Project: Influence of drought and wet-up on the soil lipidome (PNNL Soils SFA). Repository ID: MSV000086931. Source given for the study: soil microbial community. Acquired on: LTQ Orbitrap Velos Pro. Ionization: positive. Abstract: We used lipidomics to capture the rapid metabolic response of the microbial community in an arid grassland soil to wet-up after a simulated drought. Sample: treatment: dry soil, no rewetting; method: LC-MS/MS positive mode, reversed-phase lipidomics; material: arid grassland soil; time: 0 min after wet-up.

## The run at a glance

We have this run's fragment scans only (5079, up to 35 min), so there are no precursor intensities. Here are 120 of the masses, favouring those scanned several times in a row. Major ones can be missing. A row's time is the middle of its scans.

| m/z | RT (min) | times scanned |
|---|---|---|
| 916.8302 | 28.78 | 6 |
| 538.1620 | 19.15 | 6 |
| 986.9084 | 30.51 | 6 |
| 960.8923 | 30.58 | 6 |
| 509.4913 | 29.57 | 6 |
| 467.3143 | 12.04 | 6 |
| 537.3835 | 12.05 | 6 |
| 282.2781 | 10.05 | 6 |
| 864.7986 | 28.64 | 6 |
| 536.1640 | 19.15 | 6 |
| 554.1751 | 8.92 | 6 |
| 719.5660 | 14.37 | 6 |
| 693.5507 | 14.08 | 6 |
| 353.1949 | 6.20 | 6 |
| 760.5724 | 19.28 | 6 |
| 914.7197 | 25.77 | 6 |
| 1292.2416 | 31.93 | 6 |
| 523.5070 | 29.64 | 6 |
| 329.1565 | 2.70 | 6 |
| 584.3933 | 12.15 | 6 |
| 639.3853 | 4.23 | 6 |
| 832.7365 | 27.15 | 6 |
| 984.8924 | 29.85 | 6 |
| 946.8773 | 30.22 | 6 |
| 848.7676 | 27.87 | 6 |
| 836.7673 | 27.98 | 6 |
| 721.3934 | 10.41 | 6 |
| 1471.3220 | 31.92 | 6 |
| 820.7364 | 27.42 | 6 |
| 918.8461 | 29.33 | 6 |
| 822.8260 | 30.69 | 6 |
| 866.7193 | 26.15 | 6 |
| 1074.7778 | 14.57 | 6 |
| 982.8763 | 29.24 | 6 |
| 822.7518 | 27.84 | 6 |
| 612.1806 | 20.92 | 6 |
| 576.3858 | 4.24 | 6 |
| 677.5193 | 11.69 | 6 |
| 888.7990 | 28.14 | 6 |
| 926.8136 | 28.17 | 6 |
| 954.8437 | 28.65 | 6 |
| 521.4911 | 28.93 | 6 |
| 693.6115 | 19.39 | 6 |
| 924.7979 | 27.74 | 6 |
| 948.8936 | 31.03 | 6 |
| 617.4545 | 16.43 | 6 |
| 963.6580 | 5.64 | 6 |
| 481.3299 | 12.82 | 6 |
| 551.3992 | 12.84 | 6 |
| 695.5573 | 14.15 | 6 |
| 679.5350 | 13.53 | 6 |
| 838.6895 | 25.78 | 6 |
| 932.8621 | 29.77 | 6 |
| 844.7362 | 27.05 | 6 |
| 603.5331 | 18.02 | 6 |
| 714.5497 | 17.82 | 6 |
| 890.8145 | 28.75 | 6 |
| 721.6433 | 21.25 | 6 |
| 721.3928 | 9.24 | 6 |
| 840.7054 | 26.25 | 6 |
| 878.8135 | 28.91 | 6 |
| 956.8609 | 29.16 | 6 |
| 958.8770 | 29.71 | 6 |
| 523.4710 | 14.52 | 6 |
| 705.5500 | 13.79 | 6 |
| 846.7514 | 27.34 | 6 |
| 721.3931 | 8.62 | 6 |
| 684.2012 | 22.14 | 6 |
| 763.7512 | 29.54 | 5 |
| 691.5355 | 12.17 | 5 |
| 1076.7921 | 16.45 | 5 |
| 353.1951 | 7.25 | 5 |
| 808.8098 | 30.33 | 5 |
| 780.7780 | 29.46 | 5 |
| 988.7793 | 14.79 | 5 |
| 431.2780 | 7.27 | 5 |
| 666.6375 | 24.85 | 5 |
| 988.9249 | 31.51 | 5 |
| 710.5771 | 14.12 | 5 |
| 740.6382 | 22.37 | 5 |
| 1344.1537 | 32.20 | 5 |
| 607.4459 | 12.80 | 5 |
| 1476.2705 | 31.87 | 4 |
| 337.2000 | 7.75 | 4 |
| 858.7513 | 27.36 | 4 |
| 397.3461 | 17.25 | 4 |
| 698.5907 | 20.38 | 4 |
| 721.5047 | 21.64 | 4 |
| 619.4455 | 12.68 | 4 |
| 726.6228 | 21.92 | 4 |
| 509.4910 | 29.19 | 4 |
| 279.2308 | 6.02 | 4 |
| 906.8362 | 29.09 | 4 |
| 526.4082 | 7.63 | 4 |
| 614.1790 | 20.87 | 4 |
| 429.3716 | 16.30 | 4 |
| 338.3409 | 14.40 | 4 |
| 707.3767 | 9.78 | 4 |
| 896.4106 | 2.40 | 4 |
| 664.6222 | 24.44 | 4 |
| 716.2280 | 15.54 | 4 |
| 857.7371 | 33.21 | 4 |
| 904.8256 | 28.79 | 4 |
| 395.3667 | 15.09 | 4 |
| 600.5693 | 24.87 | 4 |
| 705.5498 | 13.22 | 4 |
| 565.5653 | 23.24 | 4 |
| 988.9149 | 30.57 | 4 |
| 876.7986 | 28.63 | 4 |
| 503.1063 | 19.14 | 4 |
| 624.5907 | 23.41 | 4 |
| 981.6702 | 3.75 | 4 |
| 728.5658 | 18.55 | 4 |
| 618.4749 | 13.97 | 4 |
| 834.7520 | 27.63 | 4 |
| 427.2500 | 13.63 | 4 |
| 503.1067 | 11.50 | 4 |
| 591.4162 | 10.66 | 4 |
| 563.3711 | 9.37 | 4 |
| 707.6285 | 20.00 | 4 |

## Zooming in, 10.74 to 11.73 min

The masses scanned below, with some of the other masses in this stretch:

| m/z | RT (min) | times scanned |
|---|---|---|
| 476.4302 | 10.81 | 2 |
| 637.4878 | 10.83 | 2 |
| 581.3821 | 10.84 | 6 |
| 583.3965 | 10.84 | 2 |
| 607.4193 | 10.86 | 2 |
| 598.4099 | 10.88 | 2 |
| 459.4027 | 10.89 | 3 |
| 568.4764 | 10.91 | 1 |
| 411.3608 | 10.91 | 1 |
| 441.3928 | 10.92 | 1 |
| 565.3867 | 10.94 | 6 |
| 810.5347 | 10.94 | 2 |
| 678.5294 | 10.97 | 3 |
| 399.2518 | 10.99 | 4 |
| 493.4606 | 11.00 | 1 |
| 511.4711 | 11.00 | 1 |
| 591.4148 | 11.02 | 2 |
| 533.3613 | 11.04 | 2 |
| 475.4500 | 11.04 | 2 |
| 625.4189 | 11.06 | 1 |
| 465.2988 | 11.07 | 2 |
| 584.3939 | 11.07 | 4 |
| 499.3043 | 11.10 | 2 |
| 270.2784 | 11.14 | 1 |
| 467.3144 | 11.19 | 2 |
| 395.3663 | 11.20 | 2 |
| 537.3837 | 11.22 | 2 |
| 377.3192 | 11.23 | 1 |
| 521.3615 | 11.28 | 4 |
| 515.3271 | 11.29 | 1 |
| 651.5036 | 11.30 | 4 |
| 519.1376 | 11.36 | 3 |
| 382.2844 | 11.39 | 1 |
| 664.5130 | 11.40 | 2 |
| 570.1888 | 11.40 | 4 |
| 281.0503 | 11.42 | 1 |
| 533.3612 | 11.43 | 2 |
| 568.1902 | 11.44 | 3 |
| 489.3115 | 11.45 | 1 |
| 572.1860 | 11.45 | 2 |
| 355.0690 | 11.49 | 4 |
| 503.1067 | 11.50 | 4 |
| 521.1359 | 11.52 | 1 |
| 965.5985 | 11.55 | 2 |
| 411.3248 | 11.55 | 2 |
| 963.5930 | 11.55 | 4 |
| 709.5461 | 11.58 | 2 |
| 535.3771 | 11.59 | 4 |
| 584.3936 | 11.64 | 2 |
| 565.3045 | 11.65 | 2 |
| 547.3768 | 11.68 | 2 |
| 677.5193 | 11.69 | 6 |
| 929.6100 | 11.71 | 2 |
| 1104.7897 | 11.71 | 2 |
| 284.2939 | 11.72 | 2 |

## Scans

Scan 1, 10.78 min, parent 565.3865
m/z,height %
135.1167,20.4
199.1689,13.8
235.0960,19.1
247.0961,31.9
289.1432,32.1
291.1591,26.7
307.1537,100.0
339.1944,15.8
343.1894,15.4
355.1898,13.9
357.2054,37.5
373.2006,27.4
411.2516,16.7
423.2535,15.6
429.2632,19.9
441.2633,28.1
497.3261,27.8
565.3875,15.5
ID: Best ion formula, uncertain: C36H53O5+. Confidence 0.74.

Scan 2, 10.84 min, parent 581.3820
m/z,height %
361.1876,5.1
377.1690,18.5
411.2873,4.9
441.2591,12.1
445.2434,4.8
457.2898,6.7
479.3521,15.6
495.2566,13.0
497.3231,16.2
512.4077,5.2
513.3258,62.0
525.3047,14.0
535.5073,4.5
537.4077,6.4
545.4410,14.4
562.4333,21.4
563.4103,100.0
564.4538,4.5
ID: Best ion formula, uncertain: C36H53O6+. A better scan would help confirm this. Some main peaks are unassigned, so the spectrum may be mixed.

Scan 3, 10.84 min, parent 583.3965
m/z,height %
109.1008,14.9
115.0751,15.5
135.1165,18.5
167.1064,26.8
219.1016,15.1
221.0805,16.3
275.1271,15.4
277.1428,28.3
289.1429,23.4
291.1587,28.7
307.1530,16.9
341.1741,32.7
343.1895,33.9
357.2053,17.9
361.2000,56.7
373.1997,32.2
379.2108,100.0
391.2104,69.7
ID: Likely formula C36H54O6 ([M+H]+, ion C36H55O6+). Confidence 0.89.

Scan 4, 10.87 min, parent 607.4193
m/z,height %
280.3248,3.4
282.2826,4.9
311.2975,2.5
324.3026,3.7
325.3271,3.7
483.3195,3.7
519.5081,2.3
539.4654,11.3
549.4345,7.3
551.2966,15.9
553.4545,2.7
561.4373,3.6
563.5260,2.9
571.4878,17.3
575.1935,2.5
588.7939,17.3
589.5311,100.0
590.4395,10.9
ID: Best ion formula, uncertain: C35H59O8+. A better scan would help confirm this. Some main peaks are unassigned, so the spectrum may be mixed.

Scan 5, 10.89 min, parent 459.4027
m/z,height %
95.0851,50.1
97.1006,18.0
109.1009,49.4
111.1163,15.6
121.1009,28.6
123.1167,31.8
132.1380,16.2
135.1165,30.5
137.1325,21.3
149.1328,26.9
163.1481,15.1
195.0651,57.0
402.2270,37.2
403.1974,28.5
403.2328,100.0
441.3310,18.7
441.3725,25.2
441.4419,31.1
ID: Best ion formula, uncertain: C27H55O5+. A better scan would help confirm this. Confidence 0.77.

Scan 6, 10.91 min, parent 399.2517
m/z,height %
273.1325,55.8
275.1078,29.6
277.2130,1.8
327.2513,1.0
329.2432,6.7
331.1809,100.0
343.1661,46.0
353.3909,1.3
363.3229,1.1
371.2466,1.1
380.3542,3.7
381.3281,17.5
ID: Ion formula C25H35O4+; adduct and structure open. A better scan would help confirm this. Some main peaks are unassigned, so the spectrum may be mixed.

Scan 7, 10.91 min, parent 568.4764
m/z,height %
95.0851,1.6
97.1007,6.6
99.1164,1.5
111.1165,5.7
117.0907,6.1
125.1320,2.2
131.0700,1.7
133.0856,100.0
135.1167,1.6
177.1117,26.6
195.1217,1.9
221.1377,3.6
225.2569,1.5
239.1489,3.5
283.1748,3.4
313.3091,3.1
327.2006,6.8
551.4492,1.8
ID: Tentatively CCCCCCCCCCCCCCCCOCCOCCOCCOCCOCCOCCOCCO or a related isomer (C30H62O8, [M+NH4]+). Confidence 0.64. Class: Organooxygen compounds.

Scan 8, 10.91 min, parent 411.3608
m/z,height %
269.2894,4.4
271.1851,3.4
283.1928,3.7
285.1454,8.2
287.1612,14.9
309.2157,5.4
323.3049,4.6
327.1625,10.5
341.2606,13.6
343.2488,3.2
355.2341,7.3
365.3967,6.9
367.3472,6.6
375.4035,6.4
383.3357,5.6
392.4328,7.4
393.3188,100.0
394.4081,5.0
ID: Best ion formula, uncertain: C29H47O+. A better scan would help confirm this. Some main peaks are unassigned, so the spectrum may be mixed.

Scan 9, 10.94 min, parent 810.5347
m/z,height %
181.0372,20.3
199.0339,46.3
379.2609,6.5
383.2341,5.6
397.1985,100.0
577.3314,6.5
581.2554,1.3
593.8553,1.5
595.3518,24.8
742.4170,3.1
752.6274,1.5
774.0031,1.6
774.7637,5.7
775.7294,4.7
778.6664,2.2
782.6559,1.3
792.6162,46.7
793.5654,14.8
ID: Ion formula C44H76NO12+; adduct and structure open. A better scan would help confirm this.

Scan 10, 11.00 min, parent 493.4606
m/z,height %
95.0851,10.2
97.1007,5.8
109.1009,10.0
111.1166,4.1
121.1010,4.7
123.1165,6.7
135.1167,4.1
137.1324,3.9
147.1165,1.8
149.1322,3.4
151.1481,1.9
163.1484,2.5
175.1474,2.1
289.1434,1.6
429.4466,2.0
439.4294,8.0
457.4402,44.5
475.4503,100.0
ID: Losses from the precursor: H2O to 475.4503, 2 H2O to 457.4402. Best ion formula, uncertain: C32H61O3+. Confidence 0.89. Class: Fatty Acyls.

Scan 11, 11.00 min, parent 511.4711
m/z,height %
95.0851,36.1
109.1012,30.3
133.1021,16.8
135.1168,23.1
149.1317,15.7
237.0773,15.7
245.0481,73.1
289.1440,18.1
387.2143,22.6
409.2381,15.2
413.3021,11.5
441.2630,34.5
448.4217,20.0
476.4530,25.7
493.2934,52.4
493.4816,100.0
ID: Best ion formula, uncertain: C32H63O4+. Another ion of the same compound would help confirm this.

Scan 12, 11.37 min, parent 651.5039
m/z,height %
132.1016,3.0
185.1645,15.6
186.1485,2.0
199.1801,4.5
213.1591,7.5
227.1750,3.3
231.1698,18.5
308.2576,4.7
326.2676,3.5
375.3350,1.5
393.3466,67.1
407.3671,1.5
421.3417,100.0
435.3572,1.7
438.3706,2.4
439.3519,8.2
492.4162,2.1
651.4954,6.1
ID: Best ion formula, uncertain: C36H67N4O6+. Confidence 0.64.

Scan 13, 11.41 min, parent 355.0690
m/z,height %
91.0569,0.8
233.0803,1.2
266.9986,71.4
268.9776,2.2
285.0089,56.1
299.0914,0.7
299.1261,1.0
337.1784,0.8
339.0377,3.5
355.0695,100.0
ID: Likely siloxane background ion. Confidence 0.95.

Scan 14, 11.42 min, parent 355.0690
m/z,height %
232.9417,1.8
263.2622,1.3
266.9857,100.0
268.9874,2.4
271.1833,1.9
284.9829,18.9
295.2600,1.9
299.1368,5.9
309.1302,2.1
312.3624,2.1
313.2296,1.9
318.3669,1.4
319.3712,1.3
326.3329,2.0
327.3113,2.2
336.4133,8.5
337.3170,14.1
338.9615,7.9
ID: Likely siloxane background ion. A better scan would help confirm this. Confidence 0.93.

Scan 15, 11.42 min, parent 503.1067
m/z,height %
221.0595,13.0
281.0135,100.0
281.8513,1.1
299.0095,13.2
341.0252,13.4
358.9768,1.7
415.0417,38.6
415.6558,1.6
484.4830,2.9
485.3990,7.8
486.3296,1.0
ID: Likely siloxane background ion. A better scan would help confirm this. Confidence 0.93.

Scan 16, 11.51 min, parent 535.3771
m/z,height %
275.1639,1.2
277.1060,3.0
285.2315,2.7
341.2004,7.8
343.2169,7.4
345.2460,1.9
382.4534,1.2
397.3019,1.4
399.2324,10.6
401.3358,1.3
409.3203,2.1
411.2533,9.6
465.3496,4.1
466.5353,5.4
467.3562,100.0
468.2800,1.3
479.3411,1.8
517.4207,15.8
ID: Best ion formula, uncertain: C35H51O4+. A better scan would help confirm this.

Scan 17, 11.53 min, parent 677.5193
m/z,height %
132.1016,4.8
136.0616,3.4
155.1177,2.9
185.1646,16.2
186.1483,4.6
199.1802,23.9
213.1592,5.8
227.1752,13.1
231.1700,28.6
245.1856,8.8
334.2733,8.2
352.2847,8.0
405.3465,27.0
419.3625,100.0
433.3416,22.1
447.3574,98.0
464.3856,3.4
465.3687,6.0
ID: Tentative formulas, best first: C38H69N4O6+, score 0.17. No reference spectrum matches.

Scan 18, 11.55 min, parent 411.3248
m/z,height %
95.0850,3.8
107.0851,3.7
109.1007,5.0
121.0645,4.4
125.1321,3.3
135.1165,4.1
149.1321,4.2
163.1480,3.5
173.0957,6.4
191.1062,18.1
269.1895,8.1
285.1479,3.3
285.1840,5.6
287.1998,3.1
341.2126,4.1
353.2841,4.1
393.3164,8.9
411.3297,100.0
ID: Low-mass fragments fit 149.1321 C11H17+, 135.1165 C10H15+, 121.0645 C8H9O+, 109.1007 C8H13+, 95.0850 C7H11+. No formula scored well. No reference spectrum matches.

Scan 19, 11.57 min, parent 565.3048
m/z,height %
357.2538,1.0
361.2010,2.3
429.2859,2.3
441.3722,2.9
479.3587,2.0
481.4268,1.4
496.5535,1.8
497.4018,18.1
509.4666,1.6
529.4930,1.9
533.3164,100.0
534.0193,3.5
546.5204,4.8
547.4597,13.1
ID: Tentative formulas, best first: C36H41N2O4+, score 0.11. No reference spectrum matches.

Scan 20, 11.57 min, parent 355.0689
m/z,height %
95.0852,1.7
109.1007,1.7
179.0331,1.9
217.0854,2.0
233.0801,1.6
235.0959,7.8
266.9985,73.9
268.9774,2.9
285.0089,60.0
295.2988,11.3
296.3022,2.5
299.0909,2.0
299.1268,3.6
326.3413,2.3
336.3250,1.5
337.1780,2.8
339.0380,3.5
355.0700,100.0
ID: Likely siloxane background ion. Confidence 0.95.

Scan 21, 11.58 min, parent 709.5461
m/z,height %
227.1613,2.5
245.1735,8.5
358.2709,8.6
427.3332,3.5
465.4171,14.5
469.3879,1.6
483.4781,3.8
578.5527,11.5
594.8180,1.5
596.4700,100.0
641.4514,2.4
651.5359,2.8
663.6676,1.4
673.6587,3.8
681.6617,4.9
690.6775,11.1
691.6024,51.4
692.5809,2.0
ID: Best ion formula, uncertain: C39H73N4O7+. A better scan would help confirm this.

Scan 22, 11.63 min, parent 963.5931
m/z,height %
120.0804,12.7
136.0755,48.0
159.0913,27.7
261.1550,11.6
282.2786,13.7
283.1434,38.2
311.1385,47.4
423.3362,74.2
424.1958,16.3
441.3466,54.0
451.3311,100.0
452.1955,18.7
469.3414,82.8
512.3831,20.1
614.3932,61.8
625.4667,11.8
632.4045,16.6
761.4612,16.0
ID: Low-mass fragments fit 159.0913 C10H11N2+, 136.0755 C8H10NO+, 120.0804 C8H10N+. Possible markers: 159.0913 (tryptophan immonium), 136.0755 (tyrosine immonium). No formula scored well. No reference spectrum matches.

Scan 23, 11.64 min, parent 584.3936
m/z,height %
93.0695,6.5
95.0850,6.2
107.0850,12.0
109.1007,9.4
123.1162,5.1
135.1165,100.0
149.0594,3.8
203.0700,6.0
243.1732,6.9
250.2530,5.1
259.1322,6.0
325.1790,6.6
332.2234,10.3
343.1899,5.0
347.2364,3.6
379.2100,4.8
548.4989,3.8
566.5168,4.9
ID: Low-mass fragments fit 135.1165 C10H15+, 109.1007 C8H13+, 107.0850 C8H11+, 95.0850 C7H11+, 93.0695 C7H9+. Tentative formulas, best first: C35H54NO6+, score 0.67. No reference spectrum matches.

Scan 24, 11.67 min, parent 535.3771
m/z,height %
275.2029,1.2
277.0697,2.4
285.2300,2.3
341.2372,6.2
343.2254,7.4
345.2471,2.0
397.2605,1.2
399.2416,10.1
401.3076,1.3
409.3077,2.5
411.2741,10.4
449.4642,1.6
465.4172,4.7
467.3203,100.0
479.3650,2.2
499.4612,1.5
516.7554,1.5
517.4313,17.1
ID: Best ion formula, uncertain: C35H51O4+. A better scan would help confirm this. Some main peaks are unassigned, so the spectrum may be mixed.

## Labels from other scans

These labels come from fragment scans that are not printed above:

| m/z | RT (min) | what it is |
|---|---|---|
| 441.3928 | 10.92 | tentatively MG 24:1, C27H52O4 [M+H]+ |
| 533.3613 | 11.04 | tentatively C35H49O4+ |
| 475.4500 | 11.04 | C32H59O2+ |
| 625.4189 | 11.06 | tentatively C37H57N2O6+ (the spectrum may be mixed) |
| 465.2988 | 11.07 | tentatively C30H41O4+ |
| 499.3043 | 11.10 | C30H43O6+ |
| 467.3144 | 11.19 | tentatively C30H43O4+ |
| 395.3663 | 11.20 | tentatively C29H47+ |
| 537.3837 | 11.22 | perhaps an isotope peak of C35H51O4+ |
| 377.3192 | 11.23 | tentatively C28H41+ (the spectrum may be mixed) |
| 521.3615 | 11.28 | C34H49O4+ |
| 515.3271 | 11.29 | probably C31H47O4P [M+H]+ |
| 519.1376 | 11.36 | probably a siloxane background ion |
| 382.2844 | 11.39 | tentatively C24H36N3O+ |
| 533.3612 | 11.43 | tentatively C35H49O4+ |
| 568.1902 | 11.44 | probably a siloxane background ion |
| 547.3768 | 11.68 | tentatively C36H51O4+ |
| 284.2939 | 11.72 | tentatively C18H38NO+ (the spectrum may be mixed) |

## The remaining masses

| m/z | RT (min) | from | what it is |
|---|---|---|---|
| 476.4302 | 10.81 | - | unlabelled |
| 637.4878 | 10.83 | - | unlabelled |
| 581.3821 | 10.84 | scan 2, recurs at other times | tentatively C36H53O6+ (the spectrum may be mixed) (perhaps background, or a peak's tail) |
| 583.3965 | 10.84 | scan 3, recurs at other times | probably C36H54O6 [M+H]+ (perhaps background, or a peak's tail) |
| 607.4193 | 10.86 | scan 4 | tentatively C35H59O8+ (the spectrum may be mixed) |
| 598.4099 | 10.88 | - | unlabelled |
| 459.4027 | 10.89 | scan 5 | tentatively C27H55O5+ |
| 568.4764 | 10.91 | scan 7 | tentatively CCCCCCCCCCCCCCCCOCCOCCOCCOCCOCCOCCOCCO or an isomer, C30H62O8 [M+NH4]+, usually a lab contaminant |
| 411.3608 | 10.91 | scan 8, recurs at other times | tentatively C29H47O+ (the spectrum may be mixed) (perhaps background, or a peak's tail) |
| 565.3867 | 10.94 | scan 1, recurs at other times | tentatively C36H53O5+ (perhaps background, or a peak's tail) |
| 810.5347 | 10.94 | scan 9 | probably C44H76NO12+ |
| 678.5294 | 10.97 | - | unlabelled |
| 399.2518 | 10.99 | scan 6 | probably C25H35O4+ (the spectrum may be mixed) |
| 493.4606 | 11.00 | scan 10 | tentatively C32H61O3+ |
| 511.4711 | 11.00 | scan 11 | tentatively C32H63O4+ |
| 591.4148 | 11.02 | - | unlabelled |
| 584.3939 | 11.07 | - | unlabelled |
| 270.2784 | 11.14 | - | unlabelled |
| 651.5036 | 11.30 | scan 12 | tentatively C36H67N4O6+ |
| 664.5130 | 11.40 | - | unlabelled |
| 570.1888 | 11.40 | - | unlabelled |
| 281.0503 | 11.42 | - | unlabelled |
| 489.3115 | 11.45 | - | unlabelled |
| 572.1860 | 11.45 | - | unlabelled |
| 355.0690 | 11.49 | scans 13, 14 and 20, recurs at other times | probably a siloxane background ion (perhaps background, or a peak's tail) |
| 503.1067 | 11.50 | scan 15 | probably a siloxane background ion |
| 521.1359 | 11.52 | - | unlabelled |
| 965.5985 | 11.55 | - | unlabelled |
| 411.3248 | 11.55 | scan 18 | unlabelled |
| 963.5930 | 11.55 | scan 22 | unlabelled |
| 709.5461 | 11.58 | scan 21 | tentatively C39H73N4O7+ |
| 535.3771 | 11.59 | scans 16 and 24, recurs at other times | tentatively C35H51O4+ (perhaps background, or a peak's tail) |
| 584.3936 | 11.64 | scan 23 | unlabelled |
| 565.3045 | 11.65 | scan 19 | unlabelled |
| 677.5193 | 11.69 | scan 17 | unlabelled |
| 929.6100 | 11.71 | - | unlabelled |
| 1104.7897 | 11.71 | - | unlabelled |